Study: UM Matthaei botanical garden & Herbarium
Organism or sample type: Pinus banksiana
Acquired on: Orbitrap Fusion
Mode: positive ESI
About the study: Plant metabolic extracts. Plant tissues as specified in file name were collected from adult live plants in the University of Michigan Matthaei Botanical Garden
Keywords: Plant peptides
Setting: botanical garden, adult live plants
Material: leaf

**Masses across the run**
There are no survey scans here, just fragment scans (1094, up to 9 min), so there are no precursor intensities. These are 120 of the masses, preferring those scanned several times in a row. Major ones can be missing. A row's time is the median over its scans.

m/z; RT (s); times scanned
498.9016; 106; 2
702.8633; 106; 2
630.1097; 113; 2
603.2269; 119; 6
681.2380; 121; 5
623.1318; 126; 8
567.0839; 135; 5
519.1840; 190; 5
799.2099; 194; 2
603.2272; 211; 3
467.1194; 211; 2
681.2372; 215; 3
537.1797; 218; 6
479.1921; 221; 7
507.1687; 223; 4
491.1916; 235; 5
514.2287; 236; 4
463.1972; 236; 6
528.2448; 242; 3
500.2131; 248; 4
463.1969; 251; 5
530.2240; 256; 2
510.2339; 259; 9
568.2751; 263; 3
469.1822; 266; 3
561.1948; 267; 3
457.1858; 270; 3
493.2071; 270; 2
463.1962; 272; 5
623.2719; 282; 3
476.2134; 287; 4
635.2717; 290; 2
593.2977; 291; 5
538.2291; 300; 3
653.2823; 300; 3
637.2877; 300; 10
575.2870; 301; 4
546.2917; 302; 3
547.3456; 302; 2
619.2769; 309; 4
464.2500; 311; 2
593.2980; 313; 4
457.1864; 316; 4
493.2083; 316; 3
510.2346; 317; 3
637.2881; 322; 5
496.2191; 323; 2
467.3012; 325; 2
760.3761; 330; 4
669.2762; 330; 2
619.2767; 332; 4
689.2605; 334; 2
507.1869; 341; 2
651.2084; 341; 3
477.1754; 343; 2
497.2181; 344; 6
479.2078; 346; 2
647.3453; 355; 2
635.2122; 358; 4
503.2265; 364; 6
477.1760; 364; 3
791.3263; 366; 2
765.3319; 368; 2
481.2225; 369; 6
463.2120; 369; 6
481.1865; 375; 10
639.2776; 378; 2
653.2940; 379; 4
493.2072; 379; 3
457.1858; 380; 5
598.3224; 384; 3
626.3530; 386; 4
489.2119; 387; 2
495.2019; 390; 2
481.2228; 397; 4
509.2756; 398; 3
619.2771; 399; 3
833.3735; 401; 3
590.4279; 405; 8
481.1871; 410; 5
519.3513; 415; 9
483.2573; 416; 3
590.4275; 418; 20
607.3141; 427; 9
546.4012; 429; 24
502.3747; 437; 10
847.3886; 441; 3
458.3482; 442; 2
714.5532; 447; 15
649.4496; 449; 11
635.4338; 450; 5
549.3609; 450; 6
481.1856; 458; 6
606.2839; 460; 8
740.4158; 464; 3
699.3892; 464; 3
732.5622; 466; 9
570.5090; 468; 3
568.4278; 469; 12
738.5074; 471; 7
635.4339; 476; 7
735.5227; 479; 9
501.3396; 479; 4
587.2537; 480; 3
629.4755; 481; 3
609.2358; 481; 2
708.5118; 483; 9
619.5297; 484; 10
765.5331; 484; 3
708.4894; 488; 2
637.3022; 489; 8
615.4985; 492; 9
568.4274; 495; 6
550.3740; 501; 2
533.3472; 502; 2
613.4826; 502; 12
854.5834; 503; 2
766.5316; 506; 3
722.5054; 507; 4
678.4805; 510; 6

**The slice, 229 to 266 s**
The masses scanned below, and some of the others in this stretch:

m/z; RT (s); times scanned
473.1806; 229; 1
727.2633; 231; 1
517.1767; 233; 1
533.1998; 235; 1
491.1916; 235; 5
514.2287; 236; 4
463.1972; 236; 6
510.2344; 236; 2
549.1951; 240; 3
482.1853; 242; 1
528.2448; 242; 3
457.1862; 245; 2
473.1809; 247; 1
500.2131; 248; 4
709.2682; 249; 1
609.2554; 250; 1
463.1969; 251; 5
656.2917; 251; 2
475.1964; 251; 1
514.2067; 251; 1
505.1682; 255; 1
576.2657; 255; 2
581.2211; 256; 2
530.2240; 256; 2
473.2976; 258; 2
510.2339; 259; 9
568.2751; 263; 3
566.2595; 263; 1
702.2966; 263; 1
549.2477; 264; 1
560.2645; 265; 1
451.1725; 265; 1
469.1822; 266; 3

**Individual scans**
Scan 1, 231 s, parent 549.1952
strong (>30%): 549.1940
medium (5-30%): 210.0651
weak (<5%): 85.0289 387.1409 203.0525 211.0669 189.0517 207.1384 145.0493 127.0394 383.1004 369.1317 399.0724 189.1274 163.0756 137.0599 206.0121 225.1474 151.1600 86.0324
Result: Ion C25H34NaO12+, likely [M+Na]+ of C25H34O12; structure open.
Peak formulas, by exact mass:
85.0289: C4H5O2+
127.0394: C6H7O3+
137.0599: C8H9O2+
145.0493: C6H9O4+
163.0756: C10H11O2+
189.0517: C9H10NaO3+
189.1274: C13H17O+
203.0525: C6H12NaO6+
207.1384: C13H19O2+
210.0651: C12H11NaO2+•
225.1474: C11H22NaO3+
369.1317: C19H22NaO6+ loss of C6H12O6
387.1409: C19H24NaO7+ loss of C6H10O5
549.1940: precursor
Chance of each structure for C25H34O12 [M+Na]+:
C=C1CC23CC1(OC1OC(CO)C(O)C(O)C1O)CCC2C12CC(O)C(O)C(C)(C(=O)O1)C2C3C(=O)O: 14%
Phaseolus epsilon, C=C1CC23CC1(O)CCC2C12CC(OC4OC(CO)C(O)C(O)C4O)C(O)C(C)(C(=O)O1)C2C3C(=O)O: 5%
other: 81%

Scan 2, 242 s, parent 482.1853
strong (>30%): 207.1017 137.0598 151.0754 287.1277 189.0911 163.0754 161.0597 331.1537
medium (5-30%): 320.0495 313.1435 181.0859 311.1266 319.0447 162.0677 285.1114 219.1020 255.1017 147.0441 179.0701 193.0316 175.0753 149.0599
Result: Ion formula probably C23H32NO8S+.
Peak formulas, by exact mass:
137.0598: C8H9O2+
147.0441: C9H7O2+
149.0599: C9H9O2+
151.0754: C9H11O2+
161.0597: C10H9O2+
163.0754: C10H11O2+
175.0753: C11H11O2+
179.0701: C10H11O3+
181.0859: C10H13O3+
189.0911: C12H13O2+
193.0316: C10H9O2S+
207.1017: C12H15O3+
219.1020: C13H15O3+
255.1017: C16H15O3+
285.1114: C17H17O4+ loss of C6H15NO4S
287.1277: C17H19O4+ loss of C6H13NO4S
311.1266: C19H19O4+
313.1435: C19H21O4+ loss of C4H11NO4S
319.0447: C15H11O8+
331.1537: C19H23O5+ loss of C4H9NO3S

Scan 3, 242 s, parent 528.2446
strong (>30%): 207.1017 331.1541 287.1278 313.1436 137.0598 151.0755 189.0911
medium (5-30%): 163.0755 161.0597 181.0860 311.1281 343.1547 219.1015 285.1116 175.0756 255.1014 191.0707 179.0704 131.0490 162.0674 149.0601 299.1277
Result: Ion C25H38NO11+, likely [M+NH4]+ of C25H34O11; structure open.
Peak formulas, by exact mass:
131.0490: C9H7O+
137.0598: C8H9O2+
149.0601: C9H9O2+
151.0755: C9H11O2+
161.0597: C10H9O2+
163.0755: C10H11O2+
175.0756: C11H11O2+
179.0704: C10H11O3+
181.0860: C10H13O3+
189.0911: C12H13O2+
191.0707: C11H11O3+
207.1017: C12H15O3+
219.1015: C13H15O3+
255.1014: C16H15O3+
285.1116: C17H17O4+
287.1278: C17H19O4+
331.1541: C19H23O5+ loss of C6H15NO6

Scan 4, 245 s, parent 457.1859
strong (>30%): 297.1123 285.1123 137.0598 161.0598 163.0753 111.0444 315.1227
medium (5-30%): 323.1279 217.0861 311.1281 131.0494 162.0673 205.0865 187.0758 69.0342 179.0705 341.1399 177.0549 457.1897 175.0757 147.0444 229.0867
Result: Ion formula C25H29O8+; adduct and structure open.
Peak formulas, by exact mass:
69.0342: C4H5O+
111.0444: C6H7O2+
131.0494: C9H7O+
137.0598: C8H9O2+
147.0444: C9H7O2+
161.0598: C10H9O2+
162.0673: C10H10O2+•
163.0753: C10H11O2+
175.0757: C11H11O2+
177.0549: C10H9O3+
179.0705: C10H11O3+
187.0758: C12H11O2+
205.0865: C12H13O3+
217.0861: C13H13O3+
229.0867: C14H13O3+
285.1123: C17H17O4+ loss of C8H12O4
297.1123: C18H17O4+ loss of C7H12O4
311.1281: C19H19O4+ loss of C6H10O4
315.1227: C18H19O5+ loss of C7H10O3
323.1279: C20H19O4+ loss of C5H10O4
341.1399: C20H21O5+ loss of C5H8O3
457.1897: precursor

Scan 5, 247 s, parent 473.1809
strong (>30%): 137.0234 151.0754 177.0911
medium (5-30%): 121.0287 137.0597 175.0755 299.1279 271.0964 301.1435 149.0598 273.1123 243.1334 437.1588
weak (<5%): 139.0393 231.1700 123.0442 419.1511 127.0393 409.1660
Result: Ion formula probably C25H29O9+. A better scan would help confirm this.
Peak formulas, by exact mass:
121.0287: C7H5O2+
137.0234: C7H5O3+
137.0597: C8H9O2+
149.0598: C9H9O2+
151.0754: C9H11O2+
175.0755: C11H11O2+
177.0911: C11H13O2+
271.0964: C16H15O4+
273.1123: C16H17O4+
299.1279: C18H19O4+ loss of C7H10O5
301.1435: C18H21O4+ loss of C7H8O5
437.1588: C25H25O7+ loss of 2 H2O

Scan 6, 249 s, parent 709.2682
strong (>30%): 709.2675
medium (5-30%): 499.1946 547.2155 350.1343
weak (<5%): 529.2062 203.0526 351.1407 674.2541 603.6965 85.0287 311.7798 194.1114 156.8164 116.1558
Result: [M+Na]+ of C32H46O16; a weak lead is Secoisolariciresinol diglucoside, COc1cc(CC(COC2OC(CO)C(O)C(O)C2O)C(COC2OC(CO)C(O)C(O)C2O)Cc2ccc(O)c(OC)c2)ccc1O or something close to it.
Peak formulas, by exact mass:
85.0287: C4H5O2+
203.0526: C6H12NaO6+
350.1343: C16H23NaO7+•
351.1407: C16H24NaO7+
499.1946: C25H32NaO9+
529.2062: C26H34NaO10+ loss of C6H12O6
547.2155: C26H36NaO11+ loss of C6H10O5
709.2675: precursor

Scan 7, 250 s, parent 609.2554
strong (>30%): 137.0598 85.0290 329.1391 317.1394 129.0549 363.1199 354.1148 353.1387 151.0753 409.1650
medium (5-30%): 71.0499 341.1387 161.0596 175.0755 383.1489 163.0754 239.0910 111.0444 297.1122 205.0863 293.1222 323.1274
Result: Ion formula C30H41O13+; adduct and structure open.
Peak formulas, by exact mass:
71.0499: C4H7O+
85.0290: C4H5O2+
111.0444: C6H7O2+
129.0549: C6H9O3+
137.0598: C8H9O2+
151.0753: C9H11O2+
161.0596: C10H9O2+
163.0754: C10H11O2+
175.0755: C11H11O2+
205.0863: C12H13O3+
239.0910: C12H15O5+
293.1222: C12H21O8+
297.1122: C18H17O4+
317.1394: C18H21O5+
323.1274: C20H19O4+
329.1391: C19H21O5+
341.1387: C20H21O5+
353.1387: C21H21O5+
383.1489: C22H23O6+

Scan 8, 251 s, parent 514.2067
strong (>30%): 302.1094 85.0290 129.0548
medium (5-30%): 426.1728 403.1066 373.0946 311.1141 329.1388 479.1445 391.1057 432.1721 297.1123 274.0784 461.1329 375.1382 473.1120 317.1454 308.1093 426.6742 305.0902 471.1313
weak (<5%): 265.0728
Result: Fragments with one fitting formula: 129.0548 C6H9O3+, 85.0290 C4H5O2+.

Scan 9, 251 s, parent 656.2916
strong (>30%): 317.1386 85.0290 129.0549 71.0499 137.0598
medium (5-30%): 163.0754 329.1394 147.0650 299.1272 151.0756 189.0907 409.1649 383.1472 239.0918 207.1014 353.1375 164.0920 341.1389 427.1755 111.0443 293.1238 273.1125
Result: Ion C31H46NO14+, likely [M+NH4]+ of C31H42O14; structure open.
Peak formulas, by exact mass:
71.0499: C4H7O+
85.0290: C4H5O2+
111.0443: C6H7O2+
129.0549: C6H9O3+
137.0598: C8H9O2+
147.0650: C6H11O4+
151.0756: C9H11O2+
163.0754: C10H11O2+
164.0920: C6H14NO4+
189.0907: C12H13O2+
207.1014: C12H15O3+
239.0918: C12H15O5+
273.1125: C16H17O4+
293.1238: C12H21O8+
299.1272: C18H19O4+
317.1386: C18H21O5+
329.1394: C19H21O5+
341.1389: C20H21O5+
353.1375: C21H21O5+

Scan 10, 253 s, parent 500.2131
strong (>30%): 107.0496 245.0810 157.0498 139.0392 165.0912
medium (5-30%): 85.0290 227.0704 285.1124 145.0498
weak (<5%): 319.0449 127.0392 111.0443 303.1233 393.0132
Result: Ion C23H34NO11+, likely [M+NH4]+ of C23H30O11; structure open.
Peak formulas, by exact mass:
85.0290: C4H5O2+
107.0496: C7H7O+
139.0392: C7H7O3+
145.0498: C6H9O4+
157.0498: C7H9O4+
165.0912: C10H13O2+
227.0704: C14H11O3+
245.0810: C14H13O4+

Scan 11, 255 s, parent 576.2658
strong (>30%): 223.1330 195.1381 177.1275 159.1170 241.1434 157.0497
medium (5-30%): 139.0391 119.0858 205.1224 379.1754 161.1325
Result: Ion C26H42NO13+, likely [M+NH4]+ of C26H38O13; structure open.
Peak formulas, by exact mass:
119.0858: C9H11+
139.0391: C7H7O3+
157.0497: C7H9O4+
159.1170: C12H15+
161.1325: C12H17+
177.1275: C12H17O+
195.1381: C12H19O2+
205.1224: C13H17O2+
223.1330: C13H19O3+
241.1434: C13H21O4+
379.1754: C20H27O7+ loss of C6H15NO6

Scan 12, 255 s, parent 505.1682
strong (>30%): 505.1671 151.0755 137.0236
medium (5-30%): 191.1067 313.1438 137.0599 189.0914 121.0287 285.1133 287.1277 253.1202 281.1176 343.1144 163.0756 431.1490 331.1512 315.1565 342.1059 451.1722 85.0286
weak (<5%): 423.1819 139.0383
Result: Ion C23H30NaO11+, likely [M+Na]+ of C23H30O11; structure open. A better scan would help confirm this.
Peak formulas, by exact mass:
85.0286: C4H5O2+
121.0287: C7H5O2+
137.0236: C7H5O3+
137.0599: C8H9O2+
139.0383: C7H7O3+
151.0755: C9H11O2+
163.0756: C10H11O2+
189.0914: C12H13O2+
191.1067: C12H15O2+
253.1202: C15H18NaO2+
281.1176: C18H17O3+
285.1133: C17H17O4+
287.1277: C17H19O4+
313.1438: C19H21O4+ loss of C4H9NaO7
315.1565: C17H24NaO4+ loss of C6H6O7
331.1512: C17H24NaO5+ loss of C6H6O6
343.1144: C17H20NaO6+ loss of C6H10O5
505.1671: precursor

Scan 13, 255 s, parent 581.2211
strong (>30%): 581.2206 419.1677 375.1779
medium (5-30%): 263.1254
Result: Appears at about the same time as scan 11, and the two masses fit one molecule, C26H38O13, as [M+NH4]+ there and [M+Na]+ here. So this ion is probably C26H38NaO13+.
Peak formulas, by exact mass:
263.1254: C13H20NaO4+
375.1779: C19H28NaO6+
419.1677: C20H28NaO8+ loss of C6H10O5
581.2206: precursor

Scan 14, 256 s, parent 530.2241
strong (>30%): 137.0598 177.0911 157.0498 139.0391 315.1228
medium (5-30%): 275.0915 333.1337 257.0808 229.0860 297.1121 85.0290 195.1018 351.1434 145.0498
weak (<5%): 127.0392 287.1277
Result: Ion formula probably C24H36NO12+.
Peak formulas, by exact mass:
85.0290: C4H5O2+
127.0392: C6H7O3+
137.0598: C8H9O2+
139.0391: C7H7O3+
145.0498: C6H9O4+
157.0498: C7H9O4+
177.0911: C11H13O2+
195.1018: C11H15O3+
229.0860: C14H13O3+
257.0808: C15H13O4+
275.0915: C15H15O5+
287.1277: C17H19O4+
333.1337: C18H21O6+ loss of C6H15NO6
351.1434: C18H23O7+ loss of C6H13NO5

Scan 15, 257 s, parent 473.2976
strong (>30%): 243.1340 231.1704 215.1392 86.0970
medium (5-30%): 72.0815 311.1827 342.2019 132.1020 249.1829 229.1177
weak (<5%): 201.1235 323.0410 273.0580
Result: Ion C22H41N4O7+, likely [M+H]+ of C22H40N4O7; structure open.
Peak formulas, by exact mass:
72.0815: C4H10N+
86.0970: C5H12N+
132.1020: C6H14NO2+
201.1235: C9H17N2O3+
215.1392: C10H19N2O3+
229.1177: C10H17N2O4+
231.1704: C11H23N2O3+
243.1340: C11H19N2O4+
311.1827: C12H27N2O7+ loss of C10H14N2
342.2019: C16H28N3O5+ loss of C6H13NO2

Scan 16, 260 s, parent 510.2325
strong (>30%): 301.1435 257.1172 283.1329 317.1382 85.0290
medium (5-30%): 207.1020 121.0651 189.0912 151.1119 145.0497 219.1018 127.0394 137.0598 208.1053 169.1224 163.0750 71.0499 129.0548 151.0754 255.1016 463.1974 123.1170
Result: Likely Massonianoside B, COc1cc(C2Oc3c(O)cc(CCCO)cc3C2CO)ccc1OC1OC(C)C(O)C(O)C1O or a close isomer (C25H32O10, [M+NH4]+).
Peak formulas, by exact mass:
71.0499: C4H7O+
85.0290: C4H5O2+
121.0651: C8H9O+
123.1170: C9H15+
127.0394: C6H7O3+
129.0548: C6H9O3+
137.0598: C8H9O2+
145.0497: C6H9O4+
151.0754: C9H11O2+
151.1119: C10H15O+
163.0750: C10H11O2+
169.1224: C10H17O2+
189.0912: C12H13O2+
207.1020: C12H15O3+
219.1018: C13H15O3+
255.1016: C16H15O3+
257.1172: C16H17O3+
283.1329: C18H19O3+
301.1435: C18H21O4+
317.1382: C18H21O5+ loss of C7H15NO5
463.1974: C24H31O9+ loss of CH5NO
Chance of each structure for C25H32O10 [M+NH4]+:
Massonianoside B, COc1cc(C2Oc3c(O)cc(CCCO)cc3C2CO)ccc1OC1OC(C)C(O)C(O)C1O: 10%
COc1cc(C2Oc3c(OC)cc(CCCO)cc3C2COC2OC(CO)C(O)C2O)ccc1O: 4%
other: 86%

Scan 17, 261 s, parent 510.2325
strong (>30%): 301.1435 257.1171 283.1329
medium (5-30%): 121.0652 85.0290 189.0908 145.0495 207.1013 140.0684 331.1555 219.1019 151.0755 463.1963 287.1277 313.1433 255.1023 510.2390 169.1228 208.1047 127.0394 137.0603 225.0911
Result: Ion C25H36NO10+, likely [M+NH4]+ of C25H32O10; structure open. Class: 2-arylbenzofuran flavonoids.
Peak formulas, by exact mass:
85.0290: C4H5O2+
121.0652: C8H9O+
127.0394: C6H7O3+
137.0603: C8H9O2+
145.0495: C6H9O4+
151.0755: C9H11O2+
169.1228: C10H17O2+
189.0908: C12H13O2+
207.1013: C12H15O3+
219.1019: C13H15O3+
225.0911: C15H13O2+
255.1023: C16H15O3+
257.1171: C16H17O3+
283.1329: C18H19O3+
287.1277: C17H19O4+
301.1435: C18H21O4+
313.1433: C19H21O4+ loss of C6H15NO6
331.1555: C19H23O5+ loss of C6H13NO5
463.1963: C24H31O9+ loss of CH5NO
510.2390: precursor
Chance of each structure for C25H32O10 [M+NH4]+:
COc1cc(CCCO)cc2c1OC(c1ccc(O)cc1)C2COC1OC(CO)C(O)C(O)C1O (in silico): 8%
COc1cc(C2Oc3ccc(CCCO)cc3C2COC2OC(CO)C(O)C(O)C2O)ccc1O (in silico): 3%
other: 89%

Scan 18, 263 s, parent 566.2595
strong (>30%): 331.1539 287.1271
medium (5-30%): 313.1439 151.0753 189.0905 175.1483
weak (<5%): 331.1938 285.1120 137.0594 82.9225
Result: Ion C28H40NO11+, likely [M+NH4]+ of C28H36O11; structure open. Class: 2-arylbenzofuran flavonoids.
Peak formulas, by exact mass:
151.0753: C9H11O2+
175.1483: C13H19+
189.0905: C12H13O2+
285.1120: C17H17O4+
287.1271: C17H19O4+
313.1439: C19H21O4+
331.1539: C19H23O5+
Chance of each structure for C28H36O11 [M+NH4]+:
COc1cc(C2Oc3c(OC)cc(CCCO)cc3C2COC2OC(C)C(O)C(OC(C)=O)C2O)ccc1O (in silico): 11%
other: 89%

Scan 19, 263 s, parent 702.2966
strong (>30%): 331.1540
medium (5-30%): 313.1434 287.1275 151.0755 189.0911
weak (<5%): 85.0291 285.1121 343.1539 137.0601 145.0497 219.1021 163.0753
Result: Ion C32H48NO16+, likely [M+NH4]+ of C32H44O16; structure open. Class: 2-arylbenzofuran flavonoids.
Peak formulas, by exact mass:
85.0291: C4H5O2+
137.0601: C8H9O2+
151.0755: C9H11O2+
189.0911: C12H13O2+
285.1121: C17H17O4+
287.1275: C17H19O4+
313.1434: C19H21O4+
331.1540: C19H23O5+
343.1539: C20H23O5+

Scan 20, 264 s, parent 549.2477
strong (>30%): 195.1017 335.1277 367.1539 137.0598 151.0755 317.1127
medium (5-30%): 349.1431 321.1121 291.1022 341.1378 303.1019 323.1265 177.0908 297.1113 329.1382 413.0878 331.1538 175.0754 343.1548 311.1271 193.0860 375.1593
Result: Ranked ion formulas (unconfirmed): C32H37O8+, score 0.85. If C32H37O8+: assigned ions: 375.1593 C24H23O4+, 367.1539 C22H23O5+, 349.1431 C22H21O4+, 343.1548 C20H23O5+, 341.1378 C20H21O5+, 335.1277 C21H19O4+, 331.1538 C19H23O5+, 329.1382 C19H21O5+, 323.1265 C20H19O4+, 321.1121 C20H17O4+, 311.1271 C19H19O4+, 303.1019 C20H15O3+, 297.1113 C18H17O4+, 291.1022 C19H15O3+, 195.1017 C11H15O3+, 193.0860 C11H13O3+, 177.0908 C11H13O2+, 175.0754 C11H11O2+, 151.0755 C9H11O2+, 137.0598 C8H9O2+.

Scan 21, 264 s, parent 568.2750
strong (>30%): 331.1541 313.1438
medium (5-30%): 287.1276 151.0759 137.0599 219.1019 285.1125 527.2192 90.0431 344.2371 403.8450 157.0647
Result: Ion C28H42NO11+, likely [M+NH4]+ of C28H38O11; structure open.
Peak formulas, by exact mass:
137.0599: C8H9O2+
151.0759: C9H11O2+
157.0647: C11H9O+
219.1019: C13H15O3+
285.1125: C17H17O4+
287.1276: C17H19O4+
313.1438: C19H21O4+
331.1541: C19H23O5+
344.2371: C25H30N+

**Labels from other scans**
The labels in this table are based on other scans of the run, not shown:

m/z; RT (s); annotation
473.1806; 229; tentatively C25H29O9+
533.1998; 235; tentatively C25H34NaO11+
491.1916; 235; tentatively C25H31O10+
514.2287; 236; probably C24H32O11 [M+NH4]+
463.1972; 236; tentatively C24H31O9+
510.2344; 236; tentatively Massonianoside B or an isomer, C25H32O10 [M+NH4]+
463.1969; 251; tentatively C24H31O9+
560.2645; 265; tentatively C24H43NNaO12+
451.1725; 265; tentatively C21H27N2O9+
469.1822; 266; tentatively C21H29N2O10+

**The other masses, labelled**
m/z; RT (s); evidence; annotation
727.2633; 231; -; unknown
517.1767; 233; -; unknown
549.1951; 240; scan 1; probably C25H34O12 [M+Na]+
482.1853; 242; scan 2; tentatively C23H32NO8S+
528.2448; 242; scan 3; probably C25H34O11 [M+NH4]+
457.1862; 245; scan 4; C25H29O8+
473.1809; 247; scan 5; tentatively C25H29O9+
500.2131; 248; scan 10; probably C23H30O11 [M+NH4]+
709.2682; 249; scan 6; tentatively Secoisolariciresinol diglucoside or an isomer, C32H46O16 [M+Na]+
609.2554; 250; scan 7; C30H41O13+
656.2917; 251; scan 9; probably C31H42O14 [M+NH4]+
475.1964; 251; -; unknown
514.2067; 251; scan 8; unknown
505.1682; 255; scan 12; probably C23H30O11 [M+Na]+
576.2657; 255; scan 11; probably C26H38O13 [M+NH4]+
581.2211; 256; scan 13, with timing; probably [M+Na]+ of the molecule that gives 576.2657 (C26H38O13)
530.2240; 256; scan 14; tentatively C24H36NO12+
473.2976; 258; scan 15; probably C22H40N4O7 [M+H]+
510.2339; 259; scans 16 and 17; likely Massonianoside B or an isomer, C25H32O10 [M+NH4]+
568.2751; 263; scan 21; probably C28H38O11 [M+NH4]+
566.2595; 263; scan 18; probably C28H36O11 [M+NH4]+
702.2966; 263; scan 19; probably C32H44O16 [M+NH4]+
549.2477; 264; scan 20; unknown

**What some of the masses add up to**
- At 255 s, 2 masses probably come from one molecule, C26H38O13: 576.2657 [M+NH4]+ and 581.2211 [M+Na]+.